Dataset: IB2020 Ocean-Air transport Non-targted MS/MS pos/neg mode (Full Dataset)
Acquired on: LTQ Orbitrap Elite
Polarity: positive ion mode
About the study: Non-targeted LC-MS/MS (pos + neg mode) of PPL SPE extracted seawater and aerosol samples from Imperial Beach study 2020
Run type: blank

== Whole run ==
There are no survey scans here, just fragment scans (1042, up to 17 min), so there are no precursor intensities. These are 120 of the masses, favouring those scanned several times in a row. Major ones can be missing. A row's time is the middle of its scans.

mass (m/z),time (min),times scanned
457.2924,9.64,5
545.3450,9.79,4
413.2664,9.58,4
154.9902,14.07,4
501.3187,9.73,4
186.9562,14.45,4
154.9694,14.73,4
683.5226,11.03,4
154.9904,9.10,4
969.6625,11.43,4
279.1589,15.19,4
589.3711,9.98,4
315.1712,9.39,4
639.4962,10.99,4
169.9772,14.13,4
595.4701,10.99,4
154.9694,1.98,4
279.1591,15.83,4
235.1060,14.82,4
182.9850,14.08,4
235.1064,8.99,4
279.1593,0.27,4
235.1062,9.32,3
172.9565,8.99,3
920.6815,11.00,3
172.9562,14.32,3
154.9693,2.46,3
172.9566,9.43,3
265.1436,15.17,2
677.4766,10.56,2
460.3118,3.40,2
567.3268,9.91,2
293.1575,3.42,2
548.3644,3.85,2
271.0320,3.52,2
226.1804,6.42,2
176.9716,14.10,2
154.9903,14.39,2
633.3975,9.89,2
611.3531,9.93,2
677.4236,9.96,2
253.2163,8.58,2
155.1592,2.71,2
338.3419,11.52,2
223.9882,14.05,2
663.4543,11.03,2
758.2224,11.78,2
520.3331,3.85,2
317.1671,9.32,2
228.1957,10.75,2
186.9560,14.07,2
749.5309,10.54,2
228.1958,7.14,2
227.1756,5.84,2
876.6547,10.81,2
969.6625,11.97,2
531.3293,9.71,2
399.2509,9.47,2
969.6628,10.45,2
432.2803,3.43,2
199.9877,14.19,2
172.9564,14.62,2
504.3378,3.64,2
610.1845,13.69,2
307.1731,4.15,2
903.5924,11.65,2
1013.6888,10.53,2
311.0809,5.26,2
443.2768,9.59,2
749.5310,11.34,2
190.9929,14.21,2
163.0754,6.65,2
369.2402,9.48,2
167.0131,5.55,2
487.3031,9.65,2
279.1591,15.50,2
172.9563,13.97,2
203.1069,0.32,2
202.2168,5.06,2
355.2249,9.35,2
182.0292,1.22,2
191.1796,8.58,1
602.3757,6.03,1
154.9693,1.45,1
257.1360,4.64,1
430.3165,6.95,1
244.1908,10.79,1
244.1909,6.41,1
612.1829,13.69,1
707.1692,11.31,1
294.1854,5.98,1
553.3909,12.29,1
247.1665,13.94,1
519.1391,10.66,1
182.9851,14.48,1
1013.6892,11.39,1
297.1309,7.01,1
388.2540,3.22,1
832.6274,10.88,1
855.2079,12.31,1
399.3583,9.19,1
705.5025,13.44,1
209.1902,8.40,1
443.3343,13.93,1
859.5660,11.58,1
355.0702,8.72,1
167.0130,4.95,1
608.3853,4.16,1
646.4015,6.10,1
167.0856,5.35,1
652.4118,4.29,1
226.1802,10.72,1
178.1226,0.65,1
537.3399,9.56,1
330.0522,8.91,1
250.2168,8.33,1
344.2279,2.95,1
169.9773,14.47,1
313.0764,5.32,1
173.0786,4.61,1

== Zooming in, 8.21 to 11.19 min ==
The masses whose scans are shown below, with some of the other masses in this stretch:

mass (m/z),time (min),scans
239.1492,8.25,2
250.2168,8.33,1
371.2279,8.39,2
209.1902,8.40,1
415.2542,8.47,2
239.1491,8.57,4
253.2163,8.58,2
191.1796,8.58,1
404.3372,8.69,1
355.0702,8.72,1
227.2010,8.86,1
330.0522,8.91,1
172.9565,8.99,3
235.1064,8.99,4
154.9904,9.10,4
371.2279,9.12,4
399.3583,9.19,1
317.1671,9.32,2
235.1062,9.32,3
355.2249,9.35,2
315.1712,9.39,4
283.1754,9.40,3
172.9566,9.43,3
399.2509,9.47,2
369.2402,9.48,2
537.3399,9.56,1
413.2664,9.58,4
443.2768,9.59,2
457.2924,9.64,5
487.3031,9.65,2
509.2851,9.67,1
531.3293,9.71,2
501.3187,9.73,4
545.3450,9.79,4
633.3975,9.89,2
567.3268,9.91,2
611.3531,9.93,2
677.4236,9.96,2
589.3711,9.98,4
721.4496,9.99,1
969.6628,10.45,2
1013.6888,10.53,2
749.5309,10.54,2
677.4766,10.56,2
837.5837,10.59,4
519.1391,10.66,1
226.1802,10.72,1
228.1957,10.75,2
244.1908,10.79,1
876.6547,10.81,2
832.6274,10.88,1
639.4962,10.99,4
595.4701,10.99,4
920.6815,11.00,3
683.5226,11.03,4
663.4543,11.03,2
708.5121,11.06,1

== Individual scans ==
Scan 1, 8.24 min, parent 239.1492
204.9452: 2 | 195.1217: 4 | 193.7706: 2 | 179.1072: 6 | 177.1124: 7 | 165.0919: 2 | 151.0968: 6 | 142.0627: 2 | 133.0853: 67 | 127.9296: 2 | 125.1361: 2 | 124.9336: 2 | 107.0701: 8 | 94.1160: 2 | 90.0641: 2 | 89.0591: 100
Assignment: Tentatively pentaethylene glycol, OCCOCCOCCOCCOCCO (C10H22O6, [M+H]+). Confidence 0.61.
Fragment ions: 107.0701: C4H11O3+; 89.0591: C4H9O2+
Ranked candidates for C10H22O6 [M+H]+: pentaethylene glycol, OCCOCCOCCOCCOCCO (61%); none of these (39%)

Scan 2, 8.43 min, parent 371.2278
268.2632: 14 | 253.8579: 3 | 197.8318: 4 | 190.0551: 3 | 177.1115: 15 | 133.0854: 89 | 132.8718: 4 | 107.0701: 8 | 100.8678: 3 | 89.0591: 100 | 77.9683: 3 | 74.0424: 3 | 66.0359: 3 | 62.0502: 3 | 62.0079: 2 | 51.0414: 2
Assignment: Tentatively Octaethylene glycol, OCCOCCOCCOCCOCCOCCOCCOCCO (C16H34O9, [M+H]+). Confidence 0.56. Class: Organooxygen compounds.
Fragment ions: 107.0701: C4H11O3+; 89.0591: C4H9O2+
Ranked candidates for C16H34O9 [M+H]+: Octaethylene glycol, OCCOCCOCCOCCOCCOCCOCCOCCO (56%); none of these (44%)

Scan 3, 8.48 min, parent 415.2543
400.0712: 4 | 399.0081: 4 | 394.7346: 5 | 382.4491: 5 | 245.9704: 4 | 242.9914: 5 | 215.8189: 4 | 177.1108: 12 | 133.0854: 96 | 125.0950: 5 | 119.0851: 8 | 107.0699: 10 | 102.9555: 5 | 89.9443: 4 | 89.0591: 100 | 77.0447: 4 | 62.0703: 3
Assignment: Tentatively Nonaethylene glycol, OCCOCCOCCOCCOCCOCCOCCOCCOCCO (C18H38O10, [M+H]+). Confidence 0.58.
Fragment ions: 125.0950: C8H13O+; 119.0851: C9H11+; 107.0699: C4H11O3+; 89.0591: C4H9O2+
Ranked candidates for C18H38O10 [M+H]+: Nonaethylene glycol, OCCOCCOCCOCCOCCOCCOCCOCCOCCO (58%); none of these (42%)

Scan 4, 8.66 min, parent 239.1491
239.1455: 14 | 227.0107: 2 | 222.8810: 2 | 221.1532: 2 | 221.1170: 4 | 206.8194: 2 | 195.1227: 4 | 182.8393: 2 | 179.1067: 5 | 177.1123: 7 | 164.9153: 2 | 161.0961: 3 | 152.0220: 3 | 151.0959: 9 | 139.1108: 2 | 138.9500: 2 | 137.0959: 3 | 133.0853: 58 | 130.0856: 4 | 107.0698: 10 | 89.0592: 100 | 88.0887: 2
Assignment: Tentatively pentaethylene glycol, OCCOCCOCCOCCOCCO (C10H22O6, [M+H]+). Confidence 0.60.
Fragment ions: 239.1455: precursor; 151.0959: C6H15O4+; 107.0698: C4H11O3+; 89.0592: C4H9O2+
Ranked candidates for C10H22O6 [M+H]+: pentaethylene glycol, OCCOCCOCCOCCOCCO (60%); none of these (40%)

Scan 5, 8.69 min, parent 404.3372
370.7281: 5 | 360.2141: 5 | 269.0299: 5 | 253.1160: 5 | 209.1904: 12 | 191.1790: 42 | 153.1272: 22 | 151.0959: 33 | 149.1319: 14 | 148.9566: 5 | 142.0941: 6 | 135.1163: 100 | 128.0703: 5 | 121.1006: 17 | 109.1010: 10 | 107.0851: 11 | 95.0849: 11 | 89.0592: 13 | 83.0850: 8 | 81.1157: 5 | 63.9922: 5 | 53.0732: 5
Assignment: Candidate ion formulas, none certain: C22H46NO5+, score 0.77. If right, neutral C22H42O5, [M+NH4]+. Assuming C22H46NO5+: fragments: 191.1790 C14H23+, 153.1272 C10H17O+, 151.0959 C6H15O4+, 149.1319 C11H17+, 135.1163 C10H15+, 121.1006 C9H13+, 109.1010 C8H13+, 107.0851 C8H11+, 95.0849 C7H11+, 83.0850 C6H11+. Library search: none.

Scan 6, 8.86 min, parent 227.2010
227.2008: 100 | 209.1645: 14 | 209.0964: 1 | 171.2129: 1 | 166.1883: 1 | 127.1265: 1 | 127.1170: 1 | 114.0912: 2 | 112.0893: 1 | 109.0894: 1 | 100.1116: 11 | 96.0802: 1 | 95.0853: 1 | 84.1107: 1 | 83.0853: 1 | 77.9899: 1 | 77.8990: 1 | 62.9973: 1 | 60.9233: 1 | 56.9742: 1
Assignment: Tentative composition C14H27O2+. This scan alone may not settle the call.

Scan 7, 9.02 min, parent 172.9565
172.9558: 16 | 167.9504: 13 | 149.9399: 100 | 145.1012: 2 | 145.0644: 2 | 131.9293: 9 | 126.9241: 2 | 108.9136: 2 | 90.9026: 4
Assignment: Likely inorganic or metal-containing ion. Confidence 0.80.

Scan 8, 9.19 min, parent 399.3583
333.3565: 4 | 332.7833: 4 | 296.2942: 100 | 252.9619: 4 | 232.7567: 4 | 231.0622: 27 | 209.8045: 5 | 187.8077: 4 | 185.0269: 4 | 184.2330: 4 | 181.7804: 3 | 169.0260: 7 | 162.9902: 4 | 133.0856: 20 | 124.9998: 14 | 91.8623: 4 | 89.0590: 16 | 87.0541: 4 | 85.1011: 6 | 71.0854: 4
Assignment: [M+H]+ of C23H46N2O3; a weak lead is pendecamaine, CCCCCCCCCCCCCCCC(=O)NCCC[N+](C)(C)CC(=O)[O-] or something close to it. This scan alone may not settle the call. Confidence 0.51.
Fragment ions: 296.2942: C19H38NO+; 87.0541: C3H7N2O+; 85.1011: C6H13+; 71.0854: C5H11+

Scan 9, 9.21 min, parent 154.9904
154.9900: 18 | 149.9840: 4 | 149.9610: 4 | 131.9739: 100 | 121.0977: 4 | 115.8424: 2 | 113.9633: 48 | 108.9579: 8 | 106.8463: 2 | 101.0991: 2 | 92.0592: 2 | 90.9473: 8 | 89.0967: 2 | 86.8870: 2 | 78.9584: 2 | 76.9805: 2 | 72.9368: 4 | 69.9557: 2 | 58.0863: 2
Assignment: Likely inorganic or metal-containing ion. Confidence 0.80.

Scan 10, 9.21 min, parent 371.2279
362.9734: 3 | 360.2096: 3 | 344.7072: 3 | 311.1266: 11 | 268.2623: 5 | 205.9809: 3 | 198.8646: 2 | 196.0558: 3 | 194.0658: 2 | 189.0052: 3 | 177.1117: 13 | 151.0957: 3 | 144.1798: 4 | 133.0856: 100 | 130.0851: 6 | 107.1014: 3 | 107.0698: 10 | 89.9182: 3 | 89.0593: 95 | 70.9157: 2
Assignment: Tentatively Octaethylene glycol, OCCOCCOCCOCCOCCOCCOCCOCCO (C16H34O9, [M+H]+). Confidence 0.56. Class: Organooxygen compounds.
Fragment ions: 107.0698: C4H11O3+; 89.0593: C4H9O2+
Ranked candidates for C16H34O9 [M+H]+: Octaethylene glycol, OCCOCCOCCOCCOCCOCCOCCOCCO (56%); none of these (44%)

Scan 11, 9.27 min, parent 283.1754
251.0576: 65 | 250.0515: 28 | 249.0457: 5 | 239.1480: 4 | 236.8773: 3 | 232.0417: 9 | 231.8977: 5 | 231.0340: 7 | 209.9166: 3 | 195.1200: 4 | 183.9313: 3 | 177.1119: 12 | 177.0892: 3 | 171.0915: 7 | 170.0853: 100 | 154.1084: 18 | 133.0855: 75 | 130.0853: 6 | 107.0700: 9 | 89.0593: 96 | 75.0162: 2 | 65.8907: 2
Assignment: The ion is C12H27O7+.

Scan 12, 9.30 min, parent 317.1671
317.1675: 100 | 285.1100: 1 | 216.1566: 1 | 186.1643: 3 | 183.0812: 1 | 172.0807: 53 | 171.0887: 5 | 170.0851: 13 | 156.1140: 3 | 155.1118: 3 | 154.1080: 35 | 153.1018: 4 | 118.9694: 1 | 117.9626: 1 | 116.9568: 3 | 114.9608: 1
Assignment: Low-mass fragments fit 154.1080 C6H12N5+, 153.1018 C8H13N2O+. No confident formula. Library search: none.

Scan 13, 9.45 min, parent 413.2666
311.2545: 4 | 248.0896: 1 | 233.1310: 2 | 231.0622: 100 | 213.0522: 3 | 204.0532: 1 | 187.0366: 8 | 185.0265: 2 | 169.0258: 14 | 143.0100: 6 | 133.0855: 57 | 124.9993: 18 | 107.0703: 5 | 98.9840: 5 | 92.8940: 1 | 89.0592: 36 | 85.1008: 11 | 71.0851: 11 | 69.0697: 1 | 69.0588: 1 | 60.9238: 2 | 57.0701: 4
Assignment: [M+H]+ of C19H41O7P; a weak lead is 2-[2-(2-tridecoxyethoxy)ethoxy]ethyl dihydrogen phosphate, CCCCCCCCCCCCCOCCOCCOCCOP(=O)(O)O or something close to it. Confidence 0.51.
Fragment ions: 231.0622: C6H16O7P+; 187.0366: C4H12O6P+; 169.0258: C4H10O5P+; 143.0100: C2H8O5P+; 124.9993: C2H6O4P+; 107.0703: C4H11O3+; 98.9840: H4O4P+; 89.0592: C4H9O2+; 85.1008: C6H13+; 71.0851: C5H11+; 57.0701: C4H9+
Ranked candidates for C19H41O7P [M+H]+: 2-[2-(2-tridecoxyethoxy)ethoxy]ethyl dihydrogen phosphate, CCCCCCCCCCCCCOCCOCCOCCOP(=O)(O)O (37%); CC(C)CCCCCCCCCCOCCOCCOCCOP(=O)(O)O (23%); CCCCCCCCCCCCCOP(=O)(O)OCCOCCOCCO (3%); none of these (37%)

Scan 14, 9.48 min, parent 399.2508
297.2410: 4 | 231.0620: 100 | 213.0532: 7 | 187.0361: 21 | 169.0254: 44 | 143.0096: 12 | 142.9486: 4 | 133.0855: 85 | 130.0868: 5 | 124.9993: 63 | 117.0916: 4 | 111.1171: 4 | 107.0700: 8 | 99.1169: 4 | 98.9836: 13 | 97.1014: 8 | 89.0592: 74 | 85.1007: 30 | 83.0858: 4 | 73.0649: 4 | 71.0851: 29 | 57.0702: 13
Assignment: [M+H]+ of C18H39O7P; a weak lead is 2-[2-(2-dodecoxyethoxy)ethoxy]ethyl dihydrogen phosphate, CCCCCCCCCCCCOCCOCCOCCOP(=O)(O)O or something close to it. Confidence 0.51. Class: Organic phosphoric acids and derivatives.
Fragment ions: 231.0620: C6H16O7P+; 187.0361: C4H12O6P+; 169.0254: C4H10O5P+; 143.0096: C2H8O5P+; 124.9993: C2H6O4P+; 107.0700: C4H11O3+; 99.1169: C7H15+; 98.9836: H4O4P+; 97.1014: C7H13+; 89.0592: C4H9O2+; 85.1007: C6H13+; 71.0851: C5H11+; 57.0702: C4H9+
Ranked candidates for C18H39O7P [M+H]+: 2-[2-(2-dodecoxyethoxy)ethoxy]ethyl dihydrogen phosphate, CCCCCCCCCCCCOCCOCCOCCOP(=O)(O)O (39%); none of these (61%)

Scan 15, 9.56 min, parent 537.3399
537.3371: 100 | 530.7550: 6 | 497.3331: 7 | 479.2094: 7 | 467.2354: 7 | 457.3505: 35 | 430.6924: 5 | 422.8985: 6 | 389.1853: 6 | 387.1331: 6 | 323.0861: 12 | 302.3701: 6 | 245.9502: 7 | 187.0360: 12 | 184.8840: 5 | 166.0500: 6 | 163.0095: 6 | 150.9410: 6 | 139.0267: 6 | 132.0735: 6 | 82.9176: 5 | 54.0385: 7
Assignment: The ion is C28H50NaO8+. Another ion of the same compound would help confirm this.

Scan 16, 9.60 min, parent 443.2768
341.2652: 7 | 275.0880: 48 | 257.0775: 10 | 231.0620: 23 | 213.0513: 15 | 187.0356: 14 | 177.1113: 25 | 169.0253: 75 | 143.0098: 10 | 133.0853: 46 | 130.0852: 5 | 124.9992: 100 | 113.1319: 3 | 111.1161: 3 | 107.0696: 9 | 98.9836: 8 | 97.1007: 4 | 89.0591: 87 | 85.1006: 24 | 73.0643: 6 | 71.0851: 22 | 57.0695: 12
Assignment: [M+H]+ of C20H43O8P; a weak lead is CCCCCCCCCCCCOCCOCCOCCOCCOP(=O)(O)O or something close to it. Confidence 0.65. Class: Organic phosphoric acids and derivatives.
Fragment ions: 275.0880: C8H20O8P+; 257.0775: C8H18O7P+; 231.0620: C6H16O7P+; 213.0513: C6H14O6P+; 187.0356: C4H12O6P+; 169.0253: C4H10O5P+; 143.0098: C2H8O5P+; 124.9992: C2H6O4P+; 107.0696: C4H11O3+; 98.9836: H4O4P+; 97.1007: C7H13+; 89.0591: C4H9O2+; 85.1006: C6H13+; 73.0643: C4H9O+; 71.0851: C5H11+; 57.0695: C4H9+

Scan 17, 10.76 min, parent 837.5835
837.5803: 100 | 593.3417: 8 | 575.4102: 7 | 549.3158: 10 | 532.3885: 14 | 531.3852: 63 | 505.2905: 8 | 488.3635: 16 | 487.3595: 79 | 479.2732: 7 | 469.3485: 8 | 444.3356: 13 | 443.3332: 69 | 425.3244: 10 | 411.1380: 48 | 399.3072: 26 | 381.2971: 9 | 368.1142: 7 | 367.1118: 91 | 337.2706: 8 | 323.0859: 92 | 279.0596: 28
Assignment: Tentative composition C42H87NaO12P+. Confidence 0.54.
Fragment ions: 837.5803: precursor; 593.3417: C27H55NaO10P+; 575.4102: C29H60NaO9+; 549.3158: C25H51NaO9P+; 479.2732: C21H45NaO8P+; 469.3485: C25H50NaO6+; 425.3244: C25H45O5+; 367.1118: C12H25NaO9P+; 337.2706: C19H38NaO3+; 323.0859: C10H21NaO8P+; 279.0596: C8H17NaO7P+
Ranked candidates for C42H87O12P [M+Na]+: CCCCCCCCCCCCCOCCOCCOCCOCCOP(=O)(O)OCCOCCOCCOCCOCCCCCCCCCCCCC (in silico) (10%); CCCCCCCCCCCCCOCCOCCOCCOCCOCCOP(=O)(O)OCCOCCOCCOCCCCCCCCCCCCC (in silico) (3%); none of these (87%)

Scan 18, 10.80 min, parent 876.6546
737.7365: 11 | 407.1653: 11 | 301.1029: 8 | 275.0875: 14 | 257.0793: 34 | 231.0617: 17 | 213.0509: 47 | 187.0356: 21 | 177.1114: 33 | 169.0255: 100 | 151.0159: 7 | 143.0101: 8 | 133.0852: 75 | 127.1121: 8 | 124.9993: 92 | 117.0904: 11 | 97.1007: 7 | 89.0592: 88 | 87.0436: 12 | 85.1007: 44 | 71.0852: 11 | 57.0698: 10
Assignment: Low-mass fragments fit 117.0904 C6H13O2+, 97.1007 C7H13+, 89.0592 C4H9O2+, 87.0436 C4H7O2+, 85.1007 C6H13+, 71.0852 C5H11+, 57.0698 C4H9+. No confident formula. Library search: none.

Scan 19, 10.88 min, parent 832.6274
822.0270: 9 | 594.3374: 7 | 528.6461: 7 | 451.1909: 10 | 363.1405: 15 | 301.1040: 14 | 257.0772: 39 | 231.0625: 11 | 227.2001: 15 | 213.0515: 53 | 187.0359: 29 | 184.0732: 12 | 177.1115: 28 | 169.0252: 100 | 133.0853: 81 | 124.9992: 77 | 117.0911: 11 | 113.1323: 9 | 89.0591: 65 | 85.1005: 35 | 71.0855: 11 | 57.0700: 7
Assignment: Low-mass fragments fit 117.0911 C6H13O2+, 113.1323 C8H17+, 89.0591 C4H9O2+, 85.1005 C6H13+, 71.0855 C5H11+, 57.0700 C4H9+. No confident formula. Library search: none.

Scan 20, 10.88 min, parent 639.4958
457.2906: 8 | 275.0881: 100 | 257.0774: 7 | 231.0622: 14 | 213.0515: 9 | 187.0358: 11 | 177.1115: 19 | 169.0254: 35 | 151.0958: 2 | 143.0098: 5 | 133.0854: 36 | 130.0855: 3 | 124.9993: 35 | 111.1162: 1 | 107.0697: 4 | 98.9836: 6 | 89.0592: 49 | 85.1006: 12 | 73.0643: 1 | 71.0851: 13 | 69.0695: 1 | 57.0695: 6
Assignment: Likely formula C34H71O8P ([M+H]+, ion C34H72O8P+). Confidence 0.80.
Fragment ions: 457.2906: C21H46O8P+; 275.0881: C8H20O8P+; 257.0774: C8H18O7P+; 231.0622: C6H16O7P+; 213.0515: C6H14O6P+; 187.0358: C4H12O6P+; 169.0254: C4H10O5P+; 143.0098: C2H8O5P+; 124.9993: C2H6O4P+; 98.9836: H4O4P+; 85.1006: C6H13+; 71.0851: C5H11+; 57.0695: C4H9+

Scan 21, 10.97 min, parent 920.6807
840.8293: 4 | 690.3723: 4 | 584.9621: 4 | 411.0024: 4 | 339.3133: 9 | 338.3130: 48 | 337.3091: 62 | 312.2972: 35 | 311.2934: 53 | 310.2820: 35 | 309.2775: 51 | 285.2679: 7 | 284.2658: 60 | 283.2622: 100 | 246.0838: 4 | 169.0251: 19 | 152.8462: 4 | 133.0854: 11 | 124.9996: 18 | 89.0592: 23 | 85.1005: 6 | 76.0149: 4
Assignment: Tentative composition C46H96NO16+. What was isolated is the M+2 isotope of that ion. Confidence 0.54.

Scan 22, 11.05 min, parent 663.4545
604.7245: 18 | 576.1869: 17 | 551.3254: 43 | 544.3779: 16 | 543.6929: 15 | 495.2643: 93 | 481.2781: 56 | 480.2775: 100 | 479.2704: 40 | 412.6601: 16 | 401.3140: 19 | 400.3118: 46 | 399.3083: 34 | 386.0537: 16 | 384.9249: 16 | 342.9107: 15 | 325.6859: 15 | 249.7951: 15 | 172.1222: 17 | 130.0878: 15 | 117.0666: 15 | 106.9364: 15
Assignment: Likely formula C42H63O4P ([M+H]+, ion C42H64O4P+).

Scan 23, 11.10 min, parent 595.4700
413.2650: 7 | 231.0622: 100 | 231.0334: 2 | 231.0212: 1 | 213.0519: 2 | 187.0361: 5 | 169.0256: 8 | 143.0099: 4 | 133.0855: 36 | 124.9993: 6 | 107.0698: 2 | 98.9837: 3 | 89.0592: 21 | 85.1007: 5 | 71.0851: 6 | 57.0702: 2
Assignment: Candidate ion formulas, none certain: C32H68O7P+, score 0.62. If right, neutral C32H67O7P, [M+H]+. Assuming C32H68O7P+: fragment formulas: 413.2650 C19H42O7P+, 231.0622 C6H16O7P+, 187.0361 C4H12O6P+, 169.0256 C4H10O5P+, 124.9993 C2H6O4P+, 85.1007 C6H13+, 71.0851 C5H11+. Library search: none.

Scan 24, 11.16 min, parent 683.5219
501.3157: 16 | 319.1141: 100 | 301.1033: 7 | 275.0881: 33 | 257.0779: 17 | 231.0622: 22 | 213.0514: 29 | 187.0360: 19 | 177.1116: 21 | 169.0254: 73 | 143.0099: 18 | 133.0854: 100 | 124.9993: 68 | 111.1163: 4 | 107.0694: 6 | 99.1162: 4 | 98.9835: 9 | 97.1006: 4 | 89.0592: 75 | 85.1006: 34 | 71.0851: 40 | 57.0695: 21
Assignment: Low-mass fragments fit 107.0694 C4H11O3+, 89.0592 C4H9O2+, 85.1006 C6H13+, 71.0851 C5H11+, 57.0695 C4H9+. Candidate ion formulas, none certain: C36H76O9P+, score 0.23. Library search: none.

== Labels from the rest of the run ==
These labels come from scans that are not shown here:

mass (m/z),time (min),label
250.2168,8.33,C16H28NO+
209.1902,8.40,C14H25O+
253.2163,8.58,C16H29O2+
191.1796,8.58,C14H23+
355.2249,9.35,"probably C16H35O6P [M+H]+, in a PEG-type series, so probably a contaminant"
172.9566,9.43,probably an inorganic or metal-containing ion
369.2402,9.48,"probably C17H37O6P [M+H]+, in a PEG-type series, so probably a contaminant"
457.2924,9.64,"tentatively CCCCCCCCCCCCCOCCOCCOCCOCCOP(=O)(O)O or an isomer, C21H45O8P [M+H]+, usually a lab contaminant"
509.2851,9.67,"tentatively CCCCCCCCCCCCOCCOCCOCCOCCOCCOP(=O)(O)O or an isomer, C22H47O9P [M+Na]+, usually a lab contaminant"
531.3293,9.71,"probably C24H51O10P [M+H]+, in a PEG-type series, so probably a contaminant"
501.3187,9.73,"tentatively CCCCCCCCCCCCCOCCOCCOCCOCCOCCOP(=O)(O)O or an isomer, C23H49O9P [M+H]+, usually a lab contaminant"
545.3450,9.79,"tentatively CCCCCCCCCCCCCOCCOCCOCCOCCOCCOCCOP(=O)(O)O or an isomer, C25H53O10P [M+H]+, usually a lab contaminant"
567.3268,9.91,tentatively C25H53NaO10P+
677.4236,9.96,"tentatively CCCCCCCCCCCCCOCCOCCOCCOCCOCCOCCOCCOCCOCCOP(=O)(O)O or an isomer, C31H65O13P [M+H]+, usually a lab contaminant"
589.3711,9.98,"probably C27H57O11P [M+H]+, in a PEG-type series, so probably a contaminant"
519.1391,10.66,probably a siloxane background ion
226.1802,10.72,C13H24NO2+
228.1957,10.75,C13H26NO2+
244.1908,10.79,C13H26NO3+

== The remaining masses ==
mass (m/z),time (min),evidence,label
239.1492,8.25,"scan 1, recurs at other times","tentatively pentaethylene glycol, C10H22O6 [M+H]+, usually a lab contaminant (perhaps background, or a peak's tail)"
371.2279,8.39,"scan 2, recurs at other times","tentatively Octaethylene glycol, C16H34O9 [M+H]+, usually a lab contaminant (perhaps background, or a peak's tail)"
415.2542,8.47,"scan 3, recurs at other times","tentatively Nonaethylene glycol, C18H38O10 [M+H]+, usually a lab contaminant (perhaps background, or a peak's tail)"
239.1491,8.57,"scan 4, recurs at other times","tentatively pentaethylene glycol, C10H22O6 [M+H]+, usually a lab contaminant (perhaps background, or a peak's tail)"
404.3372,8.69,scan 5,not assigned
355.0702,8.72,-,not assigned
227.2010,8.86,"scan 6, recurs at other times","tentatively C14H27O2+ (perhaps background, or a peak's tail)"
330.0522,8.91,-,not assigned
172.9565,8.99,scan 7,probably an inorganic or metal-containing ion
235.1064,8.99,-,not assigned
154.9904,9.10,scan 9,probably an inorganic or metal-containing ion
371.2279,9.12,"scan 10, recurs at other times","tentatively Octaethylene glycol, C16H34O9 [M+H]+, usually a lab contaminant (perhaps background, or a peak's tail)"
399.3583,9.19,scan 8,"tentatively pendecamaine or an isomer, C23H46N2O3 [M+H]+, usually a lab contaminant"
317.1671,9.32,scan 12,not assigned
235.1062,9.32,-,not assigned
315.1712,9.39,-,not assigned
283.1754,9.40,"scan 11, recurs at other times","probably C12H27O7+ (perhaps background, or a peak's tail)"
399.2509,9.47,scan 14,"tentatively 2-[2-(2-dodecoxyethoxy)ethoxy]ethyl dihydrogen phosphate or an isomer, C18H39O7P [M+H]+, usually a lab contaminant"
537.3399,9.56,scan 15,probably C28H50NaO8+
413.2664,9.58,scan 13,"tentatively 2-[2-(2-tridecoxyethoxy)ethoxy]ethyl dihydrogen phosphate or an isomer, C19H41O7P [M+H]+, usually a lab contaminant"
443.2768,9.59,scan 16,"tentatively CCCCCCCCCCCCOCCOCCOCCOCCOP(=O)(O)O or an isomer, C20H43O8P [M+H]+, usually a lab contaminant"
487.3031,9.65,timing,"probably [M+H]+ of the molecule that gives 509.2851 (tentatively CCCCCCCCCCCCOCCOCCOCCOCCOCCOP(=O)(O)O or an isomer), usually a lab contaminant"
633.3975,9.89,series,"likely an ethoxylated polymer, in a series 44.026 Da apart in neutral mass"
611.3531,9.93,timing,"probably [M+Na]+ of the molecule that gives 589.3711 (C27H57O11P), in a PEG-type series, so probably a contaminant"
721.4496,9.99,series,"likely an ethoxylated polymer, in a series 44.026 Da apart in neutral mass"
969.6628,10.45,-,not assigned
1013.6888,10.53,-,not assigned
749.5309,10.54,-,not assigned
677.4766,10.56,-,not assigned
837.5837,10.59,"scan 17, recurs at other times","tentatively C42H87NaO12P+ (perhaps background, or a peak's tail)"
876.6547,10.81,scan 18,not assigned
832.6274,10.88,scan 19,not assigned
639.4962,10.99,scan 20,probably C34H71O8P [M+H]+
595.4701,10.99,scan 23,not assigned
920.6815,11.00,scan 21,perhaps an isotope peak of C46H96NO16+
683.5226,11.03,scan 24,not assigned
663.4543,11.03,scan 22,probably C42H63O4P [M+H]+
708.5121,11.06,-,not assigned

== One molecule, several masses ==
- At 9.67 min, 2 masses probably come from one molecule, tentatively CCCCCCCCCCCCOCCOCCOCCOCCOCCOP(=O)(O)O or an isomer (C22H47O9P), usually a lab contaminant: 509.2851 [M+Na]+ and 487.3031 [M+H]+.
- At 9.98 min, 2 masses probably come from one molecule, C27H57O11P, in a PEG-type series, so probably a contaminant: 589.3711 [M+H]+ and 611.3531 [M+Na]+.